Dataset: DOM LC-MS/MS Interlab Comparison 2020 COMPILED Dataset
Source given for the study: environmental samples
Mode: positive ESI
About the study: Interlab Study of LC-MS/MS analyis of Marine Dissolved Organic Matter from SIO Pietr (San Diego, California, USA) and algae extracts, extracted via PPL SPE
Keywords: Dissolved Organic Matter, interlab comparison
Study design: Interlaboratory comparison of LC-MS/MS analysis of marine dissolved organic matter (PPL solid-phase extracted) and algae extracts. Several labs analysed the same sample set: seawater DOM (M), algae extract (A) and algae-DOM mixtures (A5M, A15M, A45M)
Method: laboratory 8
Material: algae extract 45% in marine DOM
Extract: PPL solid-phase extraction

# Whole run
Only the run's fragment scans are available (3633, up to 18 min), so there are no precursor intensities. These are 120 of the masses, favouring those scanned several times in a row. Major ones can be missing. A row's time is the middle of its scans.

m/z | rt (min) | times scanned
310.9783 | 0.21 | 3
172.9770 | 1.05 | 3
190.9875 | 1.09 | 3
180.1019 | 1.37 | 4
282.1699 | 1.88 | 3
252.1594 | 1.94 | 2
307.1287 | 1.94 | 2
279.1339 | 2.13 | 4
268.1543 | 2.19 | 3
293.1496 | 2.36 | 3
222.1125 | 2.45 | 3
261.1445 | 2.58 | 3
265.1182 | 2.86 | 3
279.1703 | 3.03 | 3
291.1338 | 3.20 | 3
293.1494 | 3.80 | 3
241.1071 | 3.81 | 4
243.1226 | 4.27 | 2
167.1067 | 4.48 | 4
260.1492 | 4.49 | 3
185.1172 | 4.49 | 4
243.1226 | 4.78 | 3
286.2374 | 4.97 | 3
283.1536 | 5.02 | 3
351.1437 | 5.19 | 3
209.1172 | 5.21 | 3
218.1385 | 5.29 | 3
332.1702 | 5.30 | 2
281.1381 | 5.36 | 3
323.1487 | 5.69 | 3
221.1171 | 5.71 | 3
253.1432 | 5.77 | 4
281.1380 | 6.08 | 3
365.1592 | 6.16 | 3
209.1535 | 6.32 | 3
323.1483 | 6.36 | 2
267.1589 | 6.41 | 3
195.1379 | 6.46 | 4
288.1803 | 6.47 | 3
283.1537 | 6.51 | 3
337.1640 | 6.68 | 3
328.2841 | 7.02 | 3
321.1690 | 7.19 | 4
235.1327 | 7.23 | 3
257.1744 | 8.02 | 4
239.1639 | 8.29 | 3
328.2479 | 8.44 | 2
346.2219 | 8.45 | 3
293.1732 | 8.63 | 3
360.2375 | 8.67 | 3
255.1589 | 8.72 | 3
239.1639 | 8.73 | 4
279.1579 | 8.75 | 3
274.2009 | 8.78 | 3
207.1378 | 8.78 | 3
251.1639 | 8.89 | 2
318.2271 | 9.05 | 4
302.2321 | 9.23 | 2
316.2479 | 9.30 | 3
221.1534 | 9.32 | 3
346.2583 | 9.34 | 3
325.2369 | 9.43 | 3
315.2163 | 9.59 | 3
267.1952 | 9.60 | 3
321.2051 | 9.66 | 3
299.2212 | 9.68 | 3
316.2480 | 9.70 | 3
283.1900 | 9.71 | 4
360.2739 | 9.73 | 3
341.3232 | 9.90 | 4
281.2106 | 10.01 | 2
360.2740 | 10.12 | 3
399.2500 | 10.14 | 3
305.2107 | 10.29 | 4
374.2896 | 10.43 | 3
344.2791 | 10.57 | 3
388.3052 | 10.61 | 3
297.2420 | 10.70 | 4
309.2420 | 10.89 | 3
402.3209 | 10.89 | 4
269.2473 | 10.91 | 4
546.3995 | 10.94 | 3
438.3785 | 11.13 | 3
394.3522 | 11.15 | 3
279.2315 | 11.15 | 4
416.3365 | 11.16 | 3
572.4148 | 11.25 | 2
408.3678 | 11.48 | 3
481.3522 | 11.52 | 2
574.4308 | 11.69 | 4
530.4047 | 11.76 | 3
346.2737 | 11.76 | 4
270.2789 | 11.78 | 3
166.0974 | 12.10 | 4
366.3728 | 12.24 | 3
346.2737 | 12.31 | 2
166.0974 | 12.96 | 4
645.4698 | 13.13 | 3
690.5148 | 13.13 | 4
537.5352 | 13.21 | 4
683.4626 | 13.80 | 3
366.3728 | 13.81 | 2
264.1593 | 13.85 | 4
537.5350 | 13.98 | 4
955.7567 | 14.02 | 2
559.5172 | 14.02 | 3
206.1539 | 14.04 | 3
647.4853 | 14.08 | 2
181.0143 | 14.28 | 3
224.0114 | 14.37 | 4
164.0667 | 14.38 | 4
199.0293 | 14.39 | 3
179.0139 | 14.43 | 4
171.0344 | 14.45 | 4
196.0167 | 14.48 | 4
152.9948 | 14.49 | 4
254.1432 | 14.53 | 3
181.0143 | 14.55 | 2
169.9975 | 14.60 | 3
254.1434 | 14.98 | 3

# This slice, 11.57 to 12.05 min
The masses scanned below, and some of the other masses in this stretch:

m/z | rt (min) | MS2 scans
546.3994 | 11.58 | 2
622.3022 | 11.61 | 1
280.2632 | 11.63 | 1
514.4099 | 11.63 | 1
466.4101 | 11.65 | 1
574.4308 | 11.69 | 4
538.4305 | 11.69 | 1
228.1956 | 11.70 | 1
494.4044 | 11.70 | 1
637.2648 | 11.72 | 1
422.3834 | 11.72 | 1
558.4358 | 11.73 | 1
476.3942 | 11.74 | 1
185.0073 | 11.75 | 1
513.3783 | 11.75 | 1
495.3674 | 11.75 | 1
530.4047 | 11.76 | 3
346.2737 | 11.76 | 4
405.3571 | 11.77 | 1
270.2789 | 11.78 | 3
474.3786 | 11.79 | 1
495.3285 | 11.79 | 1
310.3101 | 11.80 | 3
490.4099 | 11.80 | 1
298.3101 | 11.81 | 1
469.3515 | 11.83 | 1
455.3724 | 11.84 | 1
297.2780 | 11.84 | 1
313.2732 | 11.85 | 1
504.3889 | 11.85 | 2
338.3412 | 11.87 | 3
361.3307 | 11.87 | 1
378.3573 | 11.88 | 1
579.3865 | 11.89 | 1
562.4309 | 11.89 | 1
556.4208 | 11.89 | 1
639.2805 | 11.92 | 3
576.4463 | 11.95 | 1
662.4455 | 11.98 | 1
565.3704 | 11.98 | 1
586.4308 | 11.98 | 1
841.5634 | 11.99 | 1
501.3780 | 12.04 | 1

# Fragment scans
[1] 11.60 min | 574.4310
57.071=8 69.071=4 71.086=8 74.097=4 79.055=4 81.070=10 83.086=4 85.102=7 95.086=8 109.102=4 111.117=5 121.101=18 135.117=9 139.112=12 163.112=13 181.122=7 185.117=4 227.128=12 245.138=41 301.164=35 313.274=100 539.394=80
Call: Ion formula probably C31H60NO8+.
Peaks:
- 57.071 = C4H9+
- 69.071 = C5H9+
- 71.086 = C5H11+
- 81.070 = C6H9+
- 85.102 = C6H13+
- 95.086 = C7H11+
- 109.102 = C8H13+
- 111.117 = C8H15+
- 121.101 = C9H13+
- 135.117 = C10H15+
- 139.112 = C9H15O+
- 163.112 = C11H15O+
- 181.122 = C11H17O2+
- 185.117 = C10H17O3+
- 227.128 = C12H19O4+
- 245.138 = C12H21O5+
- 301.164 = C15H25O6+
- 313.274 = C19H37O3+
- 539.394 = C31H55O7+ (H2O + NH3 lost)

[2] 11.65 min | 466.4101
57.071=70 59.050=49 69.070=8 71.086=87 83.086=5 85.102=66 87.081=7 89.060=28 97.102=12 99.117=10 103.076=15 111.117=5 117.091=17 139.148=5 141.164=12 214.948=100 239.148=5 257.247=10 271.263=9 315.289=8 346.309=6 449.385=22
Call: Ion formula C25H56NO6+; adduct and structure open. Estimated probability 0.97. Class: Organooxygen compounds.
Peaks:
- 57.071 = C4H9+
- 59.050 = C3H7O+
- 69.070 = C5H9+
- 71.086 = C5H11+
- 83.086 = C6H11+
- 85.102 = C6H13+
- 87.081 = C5H11O+
- 97.102 = C7H13+
- 99.117 = C7H15+
- 103.076 = C5H11O2+
- 111.117 = C8H15+
- 117.091 = C6H13O2+
- 139.148 = C10H19+
- 141.164 = C10H21+
- 449.385 = C25H53O6+ (NH3 lost)

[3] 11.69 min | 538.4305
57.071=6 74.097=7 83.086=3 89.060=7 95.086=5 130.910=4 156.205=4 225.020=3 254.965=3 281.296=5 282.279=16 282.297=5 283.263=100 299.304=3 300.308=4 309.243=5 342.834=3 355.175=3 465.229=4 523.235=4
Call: [M+NH4]+ of C28H56O8; a weak lead is CCCCCCCCCCCCCCCC(=O)OCCOCCOCCOCCOCCOCCO or something close to it. Estimated probability 0.55.
Peaks:
- 57.071 = C4H9+
- 95.086 = C7H11+
- 282.279 = C18H36NO+
- 283.263 = C18H35O2+

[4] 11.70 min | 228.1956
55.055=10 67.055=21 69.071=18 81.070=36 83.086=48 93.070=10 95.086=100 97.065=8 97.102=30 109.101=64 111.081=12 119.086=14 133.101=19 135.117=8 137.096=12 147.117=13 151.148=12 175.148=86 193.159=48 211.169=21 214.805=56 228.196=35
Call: Ion formula C13H26NO2+; adduct and structure open. Estimated probability 1.00. Class: Fatty Acyls.
Peaks:
- 55.055 = C4H7+
- 67.055 = C5H7+
- 69.071 = C5H9+
- 81.070 = C6H9+
- 83.086 = C6H11+
- 93.070 = C7H9+
- 95.086 = C7H11+
- 97.065 = C6H9O+
- 97.102 = C7H13+
- 109.101 = C8H13+
- 111.081 = C7H11O+
- 119.086 = C9H11+
- 133.101 = C10H13+
- 135.117 = C10H15+
- 147.117 = C11H15+
- 151.148 = C11H19+ (C2H7NO2 lost)
- 175.148 = C13H19+ (2 H2O + NH3 lost)
- 193.159 = C13H21O+ (H2O + NH3 lost)
- 211.169 = C13H23O2+ (NH3 lost)
- 228.196 = precursor

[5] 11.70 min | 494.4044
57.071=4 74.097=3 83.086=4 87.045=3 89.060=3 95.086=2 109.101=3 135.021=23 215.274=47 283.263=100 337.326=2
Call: Ion formula probably C26H56NO7+. Another ion of the same compound would help confirm this. Some main peaks are unassigned, so the spectrum may be mixed.

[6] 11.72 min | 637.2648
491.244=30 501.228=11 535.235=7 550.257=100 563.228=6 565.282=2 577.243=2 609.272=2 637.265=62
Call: Formula candidates: C35H41O11+, score 0.50. Top candidate: [M+H]+ of C35H40O11. Under C35H41O11+: assigned product ions: 563.228 C32H35O9+, 535.235 C31H35O8+, 501.228 C31H33O6+, 491.244 C30H35O6+.

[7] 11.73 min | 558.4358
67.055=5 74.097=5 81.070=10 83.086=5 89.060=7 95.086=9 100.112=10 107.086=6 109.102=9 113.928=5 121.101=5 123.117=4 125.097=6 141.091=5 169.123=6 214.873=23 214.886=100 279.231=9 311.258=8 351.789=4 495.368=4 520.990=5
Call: Ion formula probably C31H60NO7+. Another ion of the same compound would help confirm this. Some main peaks are unassigned, so the spectrum may be mixed.

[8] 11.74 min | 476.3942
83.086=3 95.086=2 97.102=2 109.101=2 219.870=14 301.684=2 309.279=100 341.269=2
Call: Formula candidates: C26H54NO6+, score 0.10.

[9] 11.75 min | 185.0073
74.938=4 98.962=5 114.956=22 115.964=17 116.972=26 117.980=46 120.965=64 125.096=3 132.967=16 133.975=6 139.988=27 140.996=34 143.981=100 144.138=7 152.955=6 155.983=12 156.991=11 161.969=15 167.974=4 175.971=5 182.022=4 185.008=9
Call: Reads as inorganic or metal-containing ion. Estimated probability 0.80.

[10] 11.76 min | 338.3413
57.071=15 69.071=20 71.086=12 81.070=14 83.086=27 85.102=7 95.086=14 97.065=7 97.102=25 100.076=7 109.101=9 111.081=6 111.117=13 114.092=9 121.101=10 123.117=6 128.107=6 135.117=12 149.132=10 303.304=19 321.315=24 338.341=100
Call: C22H44NO+; most likely C22H43NO as [M+H]+. No structure assigned. Estimated probability 0.96. Class: Fatty Acyls.
Peaks:
- 57.071 = C4H9+
- 69.071 = C5H9+
- 71.086 = C5H11+
- 81.070 = C6H9+
- 83.086 = C6H11+
- 85.102 = C6H13+
- 95.086 = C7H11+
- 97.065 = C6H9O+
- 97.102 = C7H13+
- 100.076 = C5H10NO+
- 109.101 = C8H13+
- 111.081 = C7H11O+
- 111.117 = C8H15+
- 114.092 = C6H12NO+
- 121.101 = C9H13+
- 123.117 = C9H15+
- 128.107 = C7H14NO+
- 135.117 = C10H15+
- 149.132 = C11H17+
- 303.304 = C22H39+ (H2O + NH3 lost)
- 321.315 = C22H41O+ (NH3 lost)
- 338.341 = precursor

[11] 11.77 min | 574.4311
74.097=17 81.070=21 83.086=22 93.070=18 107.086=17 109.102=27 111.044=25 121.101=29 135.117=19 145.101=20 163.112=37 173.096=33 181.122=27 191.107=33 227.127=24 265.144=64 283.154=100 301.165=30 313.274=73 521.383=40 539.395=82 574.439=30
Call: Ion formula probably C31H60NO8+.
Peaks:
- 81.070 = C6H9+
- 83.086 = C6H11+
- 93.070 = C7H9+
- 107.086 = C8H11+
- 109.102 = C8H13+
- 111.044 = C6H7O2+
- 121.101 = C9H13+
- 135.117 = C10H15+
- 145.101 = C11H13+
- 163.112 = C11H15O+
- 173.096 = C12H13O+
- 181.122 = C11H17O2+
- 191.107 = C12H15O2+
- 227.127 = C12H19O4+
- 265.144 = C15H21O4+
- 283.154 = C15H23O5+
- 301.165 = C15H25O6+
- 313.274 = C19H37O3+
- 521.383 = C31H53O6+ (2 H2O + NH3 lost)
- 539.395 = C31H55O7+ (H2O + NH3 lost)
- 574.439 = precursor

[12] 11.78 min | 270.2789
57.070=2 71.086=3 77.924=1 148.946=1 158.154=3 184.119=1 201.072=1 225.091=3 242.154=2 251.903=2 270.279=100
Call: Ion formula probably C17H36NO+.

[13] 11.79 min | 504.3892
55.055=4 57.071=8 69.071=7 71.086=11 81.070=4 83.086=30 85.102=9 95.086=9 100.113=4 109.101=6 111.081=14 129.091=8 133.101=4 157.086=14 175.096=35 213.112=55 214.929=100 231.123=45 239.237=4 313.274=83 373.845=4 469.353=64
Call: Ion formula C27H54NO7+; adduct and structure open. Estimated probability 1.00. Class: Glycerolipids.
Peaks:
- 55.055 = C4H7+
- 57.071 = C4H9+
- 69.071 = C5H9+
- 71.086 = C5H11+
- 81.070 = C6H9+
- 83.086 = C6H11+
- 85.102 = C6H13+
- 95.086 = C7H11+
- 109.101 = C8H13+
- 111.081 = C7H11O+
- 129.091 = C7H13O2+
- 157.086 = C8H13O3+
- 175.096 = C8H15O4+
- 213.112 = C11H17O4+
- 231.123 = C11H19O5+
- 239.237 = C16H31O+
- 313.274 = C19H37O3+
- 469.353 = C27H49O6+ (H2O + NH3 lost)

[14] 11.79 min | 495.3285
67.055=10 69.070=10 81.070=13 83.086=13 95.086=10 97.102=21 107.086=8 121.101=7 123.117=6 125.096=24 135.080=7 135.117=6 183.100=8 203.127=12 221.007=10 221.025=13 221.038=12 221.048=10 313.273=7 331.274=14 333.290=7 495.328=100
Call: By mass alone: 135.117 C10H15+, 125.096 C8H13O+, 123.117 C9H15+, 121.101 C9H13+, 107.086 C8H11+, 97.102 C7H13+, 95.086 C7H11+, 83.086 C6H11+, 81.070 C6H9+, 69.070 C5H9+, 67.055 C5H7+.

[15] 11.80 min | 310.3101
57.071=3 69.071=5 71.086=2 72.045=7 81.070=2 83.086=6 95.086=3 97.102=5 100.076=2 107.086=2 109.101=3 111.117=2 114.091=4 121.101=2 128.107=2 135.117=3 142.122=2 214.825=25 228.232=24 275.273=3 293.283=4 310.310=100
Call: Ion formula C20H40NO+; adduct and structure open. Estimated probability 1.00.
Peaks:
- 57.071 = C4H9+
- 69.071 = C5H9+
- 71.086 = C5H11+
- 72.045 = C3H6NO+
- 81.070 = C6H9+
- 83.086 = C6H11+
- 95.086 = C7H11+
- 97.102 = C7H13+
- 100.076 = C5H10NO+
- 107.086 = C8H11+
- 109.101 = C8H13+
- 111.117 = C8H15+
- 114.091 = C6H12NO+
- 121.101 = C9H13+
- 128.107 = C7H14NO+
- 135.117 = C10H15+
- 142.122 = C8H16NO+
- 228.232 = C14H30NO+ (C6H10 lost)
- 275.273 = C20H35+ (H2O + NH3 lost)
- 293.283 = C20H37O+ (NH3 lost)
- 310.310 = precursor

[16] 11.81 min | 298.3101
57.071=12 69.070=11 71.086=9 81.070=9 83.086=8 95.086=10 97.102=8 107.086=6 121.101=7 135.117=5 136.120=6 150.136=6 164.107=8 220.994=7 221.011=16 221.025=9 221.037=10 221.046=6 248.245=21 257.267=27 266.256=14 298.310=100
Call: Ion formula probably C19H40NO+.

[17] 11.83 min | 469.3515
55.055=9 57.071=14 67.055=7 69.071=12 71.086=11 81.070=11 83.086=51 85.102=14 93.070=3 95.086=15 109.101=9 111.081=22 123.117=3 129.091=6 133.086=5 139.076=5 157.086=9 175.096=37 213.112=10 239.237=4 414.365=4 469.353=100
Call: Ion formula probably C27H49O6+. Estimated probability 0.88.
Peaks:
- 55.055 = C4H7+
- 57.071 = C4H9+
- 67.055 = C5H7+
- 69.071 = C5H9+
- 71.086 = C5H11+
- 81.070 = C6H9+
- 83.086 = C6H11+
- 85.102 = C6H13+
- 93.070 = C7H9+
- 95.086 = C7H11+
- 109.101 = C8H13+
- 111.081 = C7H11O+
- 123.117 = C9H15+
- 129.091 = C7H13O2+
- 139.076 = C8H11O2+
- 157.086 = C8H13O3+
- 175.096 = C8H15O4+
- 213.112 = C11H17O4+
- 239.237 = C16H31O+
- 469.353 = precursor

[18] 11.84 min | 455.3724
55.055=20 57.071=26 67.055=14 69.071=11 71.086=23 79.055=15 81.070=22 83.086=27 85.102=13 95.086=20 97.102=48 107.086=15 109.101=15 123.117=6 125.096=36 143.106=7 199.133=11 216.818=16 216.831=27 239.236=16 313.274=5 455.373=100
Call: Ion formula probably C27H51O5+. Estimated probability 0.88. Class: Glycerolipids.
Peaks:
- 55.055 = C4H7+
- 57.071 = C4H9+
- 67.055 = C5H7+
- 69.071 = C5H9+
- 71.086 = C5H11+
- 79.055 = C6H7+
- 81.070 = C6H9+
- 83.086 = C6H11+
- 85.102 = C6H13+
- 95.086 = C7H11+
- 97.102 = C7H13+
- 107.086 = C8H11+
- 109.101 = C8H13+
- 123.117 = C9H15+
- 125.096 = C8H13O+
- 143.106 = C8H15O2+
- 199.133 = C11H19O3+
- 313.274 = C19H37O3+
- 455.373 = precursor

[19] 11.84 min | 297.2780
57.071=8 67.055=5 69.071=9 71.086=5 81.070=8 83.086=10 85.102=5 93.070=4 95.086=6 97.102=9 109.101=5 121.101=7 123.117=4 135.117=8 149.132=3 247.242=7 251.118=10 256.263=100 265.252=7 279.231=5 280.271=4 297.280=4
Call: C19H37O2+; most likely C19H36O2 as [M+H]+. No structure assigned. Some main peaks are unassigned, so the spectrum may be mixed.

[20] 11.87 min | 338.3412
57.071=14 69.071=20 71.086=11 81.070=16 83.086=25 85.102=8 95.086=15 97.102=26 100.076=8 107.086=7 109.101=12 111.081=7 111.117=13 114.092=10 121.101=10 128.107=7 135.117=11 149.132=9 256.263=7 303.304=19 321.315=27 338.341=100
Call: C22H44NO+; most likely C22H43NO as [M+H]+. No structure assigned. Estimated probability 0.96. Class: Fatty Acyls.
Peaks:
- 57.071 = C4H9+
- 69.071 = C5H9+
- 71.086 = C5H11+
- 81.070 = C6H9+
- 83.086 = C6H11+
- 85.102 = C6H13+
- 95.086 = C7H11+
- 97.102 = C7H13+
- 100.076 = C5H10NO+
- 107.086 = C8H11+
- 109.101 = C8H13+
- 111.081 = C7H11O+
- 111.117 = C8H15+
- 114.092 = C6H12NO+
- 121.101 = C9H13+
- 128.107 = C7H14NO+
- 135.117 = C10H15+
- 149.132 = C11H17+
- 256.263 = C16H34NO+ (C6H10 lost)
- 303.304 = C22H39+ (H2O + NH3 lost)
- 321.315 = C22H41O+ (NH3 lost)
- 338.341 = precursor

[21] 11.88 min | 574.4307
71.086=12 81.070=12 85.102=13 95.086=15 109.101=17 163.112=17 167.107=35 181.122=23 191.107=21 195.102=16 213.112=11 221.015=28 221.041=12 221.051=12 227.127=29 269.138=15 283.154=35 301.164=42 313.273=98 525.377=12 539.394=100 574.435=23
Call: Ion formula probably C31H60NO8+.
Peaks:
- 71.086 = C5H11+
- 81.070 = C6H9+
- 85.102 = C6H13+
- 95.086 = C7H11+
- 109.101 = C8H13+
- 163.112 = C11H15O+
- 167.107 = C10H15O2+
- 181.122 = C11H17O2+
- 191.107 = C12H15O2+
- 195.102 = C11H15O3+
- 213.112 = C11H17O4+
- 227.127 = C12H19O4+
- 269.138 = C14H21O5+
- 283.154 = C15H23O5+
- 301.164 = C15H25O6+
- 313.273 = C19H37O3+
- 539.394 = C31H55O7+ (H2O + NH3 lost)
- 574.435 = precursor

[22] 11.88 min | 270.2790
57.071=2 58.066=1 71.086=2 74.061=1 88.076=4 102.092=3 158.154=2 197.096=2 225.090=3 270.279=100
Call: Tentatively N-octylnonanamide, CCCCCCCCNC(=O)CCCCCCCC (C17H35NO, [M+H]+). Estimated probability 0.52. Class: Fatty Acyls.
Peaks:
- 57.071 = C4H9+
- 58.066 = C3H8N+
- 71.086 = C5H11+
- 74.061 = C3H8NO+
- 88.076 = C4H10NO+
- 102.092 = C5H12NO+
- 158.154 = C9H20NO+
- 270.279 = precursor
Possible structures for C17H35NO [M+H]+ (probability):
- N-octylnonanamide, CCCCCCCCNC(=O)CCCCCCCC (52%)
- 7-methyl-N-octyloctanamide, CCCCCCCCNC(=O)CCCCCC(C)C (3%)
- not listed (45%)

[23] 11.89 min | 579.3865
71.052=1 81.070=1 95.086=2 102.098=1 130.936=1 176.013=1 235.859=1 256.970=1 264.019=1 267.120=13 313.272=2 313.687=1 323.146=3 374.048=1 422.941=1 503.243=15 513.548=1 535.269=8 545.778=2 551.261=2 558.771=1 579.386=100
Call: Ion formula C31H56NaO8+; adduct and structure open. Another ion of the same compound would help confirm this.

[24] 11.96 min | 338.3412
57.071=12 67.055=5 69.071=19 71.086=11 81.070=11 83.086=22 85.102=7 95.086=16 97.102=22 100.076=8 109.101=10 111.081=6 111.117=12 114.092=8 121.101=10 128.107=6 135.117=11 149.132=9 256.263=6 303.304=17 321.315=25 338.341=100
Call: C22H44NO+; most likely C22H43NO as [M+H]+. No structure assigned. Estimated probability 0.95. Class: Fatty Acyls.
Peaks:
- 57.071 = C4H9+
- 67.055 = C5H7+
- 69.071 = C5H9+
- 71.086 = C5H11+
- 81.070 = C6H9+
- 83.086 = C6H11+
- 85.102 = C6H13+
- 95.086 = C7H11+
- 97.102 = C7H13+
- 100.076 = C5H10NO+
- 109.101 = C8H13+
- 111.081 = C7H11O+
- 111.117 = C8H15+
- 114.092 = C6H12NO+
- 121.101 = C9H13+
- 128.107 = C7H14NO+
- 135.117 = C10H15+
- 149.132 = C11H17+
- 256.263 = C16H34NO+ (C6H10 lost)
- 303.304 = C22H39+ (H2O + NH3 lost)
- 321.315 = C22H41O+ (NH3 lost)
- 338.341 = precursor

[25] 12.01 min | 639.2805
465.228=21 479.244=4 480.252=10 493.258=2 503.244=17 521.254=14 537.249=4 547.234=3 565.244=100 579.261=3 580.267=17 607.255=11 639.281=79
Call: Ion formula probably C36H39N4O7+. Estimated probability 0.61.
Peaks:
- 565.244 = C33H33N4O5+ (C3H6O2 lost)
- 580.267 = C34H36N4O5+•
- 607.255 = C35H35N4O6+ (CH4O lost)
- 639.281 = precursor

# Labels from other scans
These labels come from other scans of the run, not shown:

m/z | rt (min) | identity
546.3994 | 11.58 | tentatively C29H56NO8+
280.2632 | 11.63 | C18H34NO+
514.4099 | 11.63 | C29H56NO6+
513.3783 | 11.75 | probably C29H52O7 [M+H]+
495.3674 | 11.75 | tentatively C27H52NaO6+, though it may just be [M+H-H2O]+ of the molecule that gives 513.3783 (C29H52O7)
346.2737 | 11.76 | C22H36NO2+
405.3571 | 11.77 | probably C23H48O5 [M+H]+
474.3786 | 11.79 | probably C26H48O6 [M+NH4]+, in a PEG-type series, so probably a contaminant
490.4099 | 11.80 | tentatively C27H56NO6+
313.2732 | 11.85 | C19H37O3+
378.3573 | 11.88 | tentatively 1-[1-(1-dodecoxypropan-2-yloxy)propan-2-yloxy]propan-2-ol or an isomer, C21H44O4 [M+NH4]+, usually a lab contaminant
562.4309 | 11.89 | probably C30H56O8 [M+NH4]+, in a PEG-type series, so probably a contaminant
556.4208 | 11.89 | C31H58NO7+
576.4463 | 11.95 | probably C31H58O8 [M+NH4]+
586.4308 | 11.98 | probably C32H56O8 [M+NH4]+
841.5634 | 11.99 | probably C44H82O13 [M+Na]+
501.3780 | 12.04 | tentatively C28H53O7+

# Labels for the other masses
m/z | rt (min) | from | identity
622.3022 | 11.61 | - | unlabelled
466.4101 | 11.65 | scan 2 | C25H56NO6+
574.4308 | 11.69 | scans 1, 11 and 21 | tentatively C31H60NO8+
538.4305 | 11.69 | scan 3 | tentatively CCCCCCCCCCCCCCCC(=O)OCCOCCOCCOCCOCCOCCO or an isomer, C28H56O8 [M+NH4]+, usually a lab contaminant
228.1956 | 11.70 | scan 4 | C13H26NO2+
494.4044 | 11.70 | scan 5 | tentatively C26H56NO7+ (the spectrum may be mixed)
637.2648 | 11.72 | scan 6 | unlabelled
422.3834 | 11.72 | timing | probably [M+NH4]+ of the molecule that gives 405.3571 (C23H48O5)
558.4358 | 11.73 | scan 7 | tentatively C31H60NO7+ (the spectrum may be mixed)
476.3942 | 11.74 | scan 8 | unlabelled
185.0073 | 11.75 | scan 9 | probably an inorganic or metal-containing ion
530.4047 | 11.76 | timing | probably [M+NH4]+ of the molecule that gives 513.3783 (C29H52O7)
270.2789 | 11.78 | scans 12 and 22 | tentatively N-octylnonanamide, C17H35NO [M+H]+, usually a lab contaminant
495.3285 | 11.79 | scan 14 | unlabelled
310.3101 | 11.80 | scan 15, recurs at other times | C20H40NO+ (perhaps background, or a peak's tail)
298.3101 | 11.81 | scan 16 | tentatively C19H40NO+
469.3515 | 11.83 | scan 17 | tentatively C27H49O6+
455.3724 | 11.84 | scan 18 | tentatively C27H51O5+
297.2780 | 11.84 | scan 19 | probably C19H36O2 [M+H]+ (the spectrum may be mixed)
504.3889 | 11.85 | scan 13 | C27H54NO7+
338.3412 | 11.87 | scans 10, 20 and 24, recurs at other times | probably C22H43NO [M+H]+ (perhaps background, or a peak's tail)
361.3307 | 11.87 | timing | probably [M+H]+ of the molecule that gives 378.3573 (C21H44O4), usually a lab contaminant
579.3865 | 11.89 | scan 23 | probably C31H56NaO8+
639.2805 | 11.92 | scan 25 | tentatively C36H39N4O7+
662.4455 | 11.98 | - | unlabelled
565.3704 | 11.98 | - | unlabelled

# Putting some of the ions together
- At 11.75 min, 2 masses probably come from one molecule, C29H52O7: 513.3783 [M+H]+ and 530.4047 [M+NH4]+.
- At 11.77 min, 2 masses probably come from one molecule, C23H48O5: 405.3571 [M+H]+ and 422.3834 [M+NH4]+.
- At 11.88 min, 2 masses probably come from one molecule, tentatively 1-[1-(1-dodecoxypropan-2-yloxy)propan-2-yloxy]propan-2-ol or an isomer (C21H44O4), usually a lab contaminant: 378.3573 [M+NH4]+ and 361.3307 [M+H]+.